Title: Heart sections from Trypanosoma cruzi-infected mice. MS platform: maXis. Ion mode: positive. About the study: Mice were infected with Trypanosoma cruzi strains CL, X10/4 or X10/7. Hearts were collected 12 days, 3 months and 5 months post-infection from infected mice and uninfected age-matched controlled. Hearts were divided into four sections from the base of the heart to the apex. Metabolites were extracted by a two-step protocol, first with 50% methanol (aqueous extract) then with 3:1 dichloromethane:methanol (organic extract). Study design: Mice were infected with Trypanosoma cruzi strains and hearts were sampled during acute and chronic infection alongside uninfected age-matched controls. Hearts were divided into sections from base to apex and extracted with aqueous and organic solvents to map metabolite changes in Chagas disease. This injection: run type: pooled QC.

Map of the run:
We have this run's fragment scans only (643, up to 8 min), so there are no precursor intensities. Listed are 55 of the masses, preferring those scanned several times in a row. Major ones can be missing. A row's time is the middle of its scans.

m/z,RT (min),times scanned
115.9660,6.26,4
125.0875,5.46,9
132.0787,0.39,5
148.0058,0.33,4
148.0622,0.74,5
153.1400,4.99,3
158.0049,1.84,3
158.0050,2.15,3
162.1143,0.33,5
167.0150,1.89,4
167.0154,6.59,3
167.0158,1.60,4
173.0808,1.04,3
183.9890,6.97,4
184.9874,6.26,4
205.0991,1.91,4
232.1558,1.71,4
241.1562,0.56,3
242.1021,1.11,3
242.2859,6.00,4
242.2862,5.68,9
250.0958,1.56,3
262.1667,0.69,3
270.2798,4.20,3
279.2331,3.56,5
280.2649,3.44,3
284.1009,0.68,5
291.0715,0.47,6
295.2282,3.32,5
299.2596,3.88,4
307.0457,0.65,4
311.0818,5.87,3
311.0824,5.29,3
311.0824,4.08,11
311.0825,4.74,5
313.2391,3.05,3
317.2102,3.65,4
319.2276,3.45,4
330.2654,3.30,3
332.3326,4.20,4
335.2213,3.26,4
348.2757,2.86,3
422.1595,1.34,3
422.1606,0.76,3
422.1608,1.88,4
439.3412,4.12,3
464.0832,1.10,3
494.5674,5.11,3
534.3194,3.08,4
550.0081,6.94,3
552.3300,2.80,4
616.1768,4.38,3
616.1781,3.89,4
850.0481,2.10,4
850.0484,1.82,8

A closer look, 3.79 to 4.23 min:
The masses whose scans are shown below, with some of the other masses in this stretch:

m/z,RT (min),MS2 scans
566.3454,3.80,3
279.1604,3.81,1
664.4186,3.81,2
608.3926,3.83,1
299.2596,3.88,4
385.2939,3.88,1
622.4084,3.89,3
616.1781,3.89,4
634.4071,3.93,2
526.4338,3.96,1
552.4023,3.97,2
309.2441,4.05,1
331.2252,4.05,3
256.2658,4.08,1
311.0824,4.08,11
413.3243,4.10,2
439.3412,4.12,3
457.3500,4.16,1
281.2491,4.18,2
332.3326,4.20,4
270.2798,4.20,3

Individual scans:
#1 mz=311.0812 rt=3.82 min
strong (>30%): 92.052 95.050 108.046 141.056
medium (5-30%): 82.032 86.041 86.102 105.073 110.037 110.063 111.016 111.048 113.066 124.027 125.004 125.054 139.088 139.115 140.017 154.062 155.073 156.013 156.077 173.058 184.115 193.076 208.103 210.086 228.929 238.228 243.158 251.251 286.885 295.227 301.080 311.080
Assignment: [M+H]+ of C12H14N4O4S; best candidate, uncertain: Sulfadimethoxine, COc1cc(NS(=O)(=O)c2ccc(N)cc2)nc(OC)n1.
Candidates for C12H14N4O4S [M+H]+, with the chance of each:
- 0.56 Sulfadimethoxine, COc1cc(NS(=O)(=O)c2ccc(N)cc2)nc(OC)n1
- 0.16 Sulfadoxine, COc1ncnc(NS(=O)(=O)c2ccc(N)cc2)c1OC
- 0.05 sulphamoprine, COc1cc(OC)nc(NS(=O)(=O)c2ccc(N)cc2)n1
- 0.23 other

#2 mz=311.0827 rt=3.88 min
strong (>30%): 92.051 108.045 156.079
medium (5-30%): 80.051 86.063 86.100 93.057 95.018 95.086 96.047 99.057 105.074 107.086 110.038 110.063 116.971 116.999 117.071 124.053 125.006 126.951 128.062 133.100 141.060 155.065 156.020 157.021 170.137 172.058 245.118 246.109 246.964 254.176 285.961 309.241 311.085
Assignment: [M+H]+ of C12H14N4O4S, probably Sulfadimethoxine, COc1cc(NS(=O)(=O)c2ccc(N)cc2)nc(OC)n1. Likely class: Benzene and substituted derivatives.
Candidates for C12H14N4O4S [M+H]+, with the chance of each:
- 0.80 Sulfadimethoxine, COc1cc(NS(=O)(=O)c2ccc(N)cc2)nc(OC)n1
- 0.08 sulphamoprine, COc1cc(OC)nc(NS(=O)(=O)c2ccc(N)cc2)n1
- 0.03 Sulfadoxine, COc1ncnc(NS(=O)(=O)c2ccc(N)cc2)c1OC
- 0.09 other

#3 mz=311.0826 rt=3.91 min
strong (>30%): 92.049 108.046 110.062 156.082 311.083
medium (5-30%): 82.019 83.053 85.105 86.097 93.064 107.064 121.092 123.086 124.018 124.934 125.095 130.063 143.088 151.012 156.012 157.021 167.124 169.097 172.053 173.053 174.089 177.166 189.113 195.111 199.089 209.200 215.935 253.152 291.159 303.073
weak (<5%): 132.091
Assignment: [M+H]+ of C12H14N4O4S; best candidate, uncertain: Sulfadimethoxine, COc1cc(NS(=O)(=O)c2ccc(N)cc2)nc(OC)n1. Likely class: Benzene and substituted derivatives.
Candidates for C12H14N4O4S [M+H]+, with the chance of each:
- 0.56 Sulfadimethoxine, COc1cc(NS(=O)(=O)c2ccc(N)cc2)nc(OC)n1
- 0.07 Sulfadoxine, COc1ncnc(NS(=O)(=O)c2ccc(N)cc2)c1OC
- 0.04 sulphamoprine, COc1cc(OC)nc(NS(=O)(=O)c2ccc(N)cc2)n1
- 0.33 other

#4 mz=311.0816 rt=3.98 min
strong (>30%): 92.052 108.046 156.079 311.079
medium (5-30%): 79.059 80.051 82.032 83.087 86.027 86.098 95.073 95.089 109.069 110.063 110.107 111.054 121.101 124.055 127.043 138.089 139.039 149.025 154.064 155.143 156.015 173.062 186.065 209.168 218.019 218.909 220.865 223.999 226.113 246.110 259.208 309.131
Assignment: [M+H]+ of C12H14N4O4S, probably Sulfadimethoxine, COc1cc(NS(=O)(=O)c2ccc(N)cc2)nc(OC)n1.
Candidates for C12H14N4O4S [M+H]+, with the chance of each:
- 0.78 Sulfadimethoxine, COc1cc(NS(=O)(=O)c2ccc(N)cc2)nc(OC)n1
- 0.11 sulphamoprine, COc1cc(OC)nc(NS(=O)(=O)c2ccc(N)cc2)n1
- 0.07 Sulfadoxine, COc1ncnc(NS(=O)(=O)c2ccc(N)cc2)c1OC
- 0.04 other

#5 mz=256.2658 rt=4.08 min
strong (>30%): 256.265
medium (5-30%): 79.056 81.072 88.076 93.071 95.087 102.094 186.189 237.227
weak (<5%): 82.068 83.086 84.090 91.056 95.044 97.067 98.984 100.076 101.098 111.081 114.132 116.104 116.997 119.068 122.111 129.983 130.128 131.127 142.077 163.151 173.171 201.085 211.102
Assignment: Tentative composition C16H34NO+. This scan alone may not settle the call.

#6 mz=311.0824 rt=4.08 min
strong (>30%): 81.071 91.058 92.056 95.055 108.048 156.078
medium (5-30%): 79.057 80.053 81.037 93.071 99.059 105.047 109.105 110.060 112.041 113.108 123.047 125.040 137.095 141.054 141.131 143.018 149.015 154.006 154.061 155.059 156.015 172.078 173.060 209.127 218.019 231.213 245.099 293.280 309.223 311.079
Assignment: [M+H]+ of C12H14N4O4S; best candidate, uncertain: Sulfadimethoxine, COc1cc(NS(=O)(=O)c2ccc(N)cc2)nc(OC)n1.
Candidates for C12H14N4O4S [M+H]+, with the chance of each:
- 0.56 Sulfadimethoxine, COc1cc(NS(=O)(=O)c2ccc(N)cc2)nc(OC)n1
- 0.21 Sulfadoxine, COc1ncnc(NS(=O)(=O)c2ccc(N)cc2)c1OC
- 0.04 sulphamoprine, COc1cc(OC)nc(NS(=O)(=O)c2ccc(N)cc2)n1
- 0.19 other

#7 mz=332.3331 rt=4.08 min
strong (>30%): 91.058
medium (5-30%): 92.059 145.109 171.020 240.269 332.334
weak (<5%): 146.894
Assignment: The ion is C23H42N+. This scan alone may not settle the call. Much of the strong signal is not assigned to this ion.

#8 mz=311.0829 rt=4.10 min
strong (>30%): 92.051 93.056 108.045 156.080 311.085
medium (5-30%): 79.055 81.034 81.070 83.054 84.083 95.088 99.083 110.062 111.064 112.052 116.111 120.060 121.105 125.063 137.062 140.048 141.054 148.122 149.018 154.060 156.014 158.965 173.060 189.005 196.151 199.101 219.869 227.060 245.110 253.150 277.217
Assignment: [M+H]+ of C12H14N4O4S, probably Sulfadimethoxine, COc1cc(NS(=O)(=O)c2ccc(N)cc2)nc(OC)n1.
Candidates for C12H14N4O4S [M+H]+, with the chance of each:
- 0.77 Sulfadimethoxine, COc1cc(NS(=O)(=O)c2ccc(N)cc2)nc(OC)n1
- 0.09 sulphamoprine, COc1cc(OC)nc(NS(=O)(=O)c2ccc(N)cc2)n1
- 0.14 other

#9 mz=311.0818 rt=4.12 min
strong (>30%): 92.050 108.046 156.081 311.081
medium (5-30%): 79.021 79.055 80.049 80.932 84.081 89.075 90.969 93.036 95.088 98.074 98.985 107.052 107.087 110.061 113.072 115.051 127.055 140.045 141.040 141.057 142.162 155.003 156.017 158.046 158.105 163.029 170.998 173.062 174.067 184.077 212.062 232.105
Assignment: Assigned product ions: 156.081 C11H10N+, 92.050 C6H6N+. [M+H]+ of C12H14N4O4S, probably Sulfadimethoxine, COc1cc(NS(=O)(=O)c2ccc(N)cc2)nc(OC)n1.
Candidates for C12H14N4O4S [M+H]+, with the chance of each:
- 0.80 Sulfadimethoxine, COc1cc(NS(=O)(=O)c2ccc(N)cc2)nc(OC)n1
- 0.09 Sulfadoxine, COc1ncnc(NS(=O)(=O)c2ccc(N)cc2)c1OC
- 0.06 sulphamoprine, COc1cc(OC)nc(NS(=O)(=O)c2ccc(N)cc2)n1
- 0.05 other

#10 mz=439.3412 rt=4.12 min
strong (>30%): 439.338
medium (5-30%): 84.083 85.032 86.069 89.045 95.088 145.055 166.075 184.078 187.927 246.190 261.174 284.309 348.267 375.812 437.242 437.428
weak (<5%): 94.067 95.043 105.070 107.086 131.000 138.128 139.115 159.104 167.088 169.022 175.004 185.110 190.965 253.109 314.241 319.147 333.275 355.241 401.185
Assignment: Tentative composition C24H48NaO5+. Another ion of the same compound would help confirm this.

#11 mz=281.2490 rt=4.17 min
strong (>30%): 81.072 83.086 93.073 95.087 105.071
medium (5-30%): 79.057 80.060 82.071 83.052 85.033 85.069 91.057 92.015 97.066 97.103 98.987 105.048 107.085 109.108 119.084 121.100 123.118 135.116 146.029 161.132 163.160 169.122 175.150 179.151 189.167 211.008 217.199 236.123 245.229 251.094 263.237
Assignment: Neutral losses: H2O to 263.237, 2 H2O to 245.229. The ion is C18H33O2+.

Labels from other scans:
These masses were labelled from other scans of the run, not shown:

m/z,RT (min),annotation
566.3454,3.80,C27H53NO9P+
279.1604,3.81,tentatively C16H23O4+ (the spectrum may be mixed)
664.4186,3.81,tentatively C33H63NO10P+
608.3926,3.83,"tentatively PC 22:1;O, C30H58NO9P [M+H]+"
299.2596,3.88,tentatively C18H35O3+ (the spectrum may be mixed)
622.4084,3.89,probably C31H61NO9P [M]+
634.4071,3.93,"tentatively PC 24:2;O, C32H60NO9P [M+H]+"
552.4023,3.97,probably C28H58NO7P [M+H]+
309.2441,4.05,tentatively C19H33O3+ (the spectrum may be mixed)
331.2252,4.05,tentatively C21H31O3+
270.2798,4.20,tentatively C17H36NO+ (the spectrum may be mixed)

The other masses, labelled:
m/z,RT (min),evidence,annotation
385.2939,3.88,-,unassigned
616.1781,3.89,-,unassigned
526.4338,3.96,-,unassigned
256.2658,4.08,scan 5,tentatively C16H34NO+
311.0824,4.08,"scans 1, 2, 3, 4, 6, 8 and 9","likely Sulfadimethoxine, C12H14N4O4S [M+H]+, often an added standard"
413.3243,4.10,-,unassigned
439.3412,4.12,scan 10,tentatively C24H48NaO5+
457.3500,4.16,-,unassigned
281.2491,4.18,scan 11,probably C18H33O2+
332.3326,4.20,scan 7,probably C23H42N+ (the spectrum may be mixed)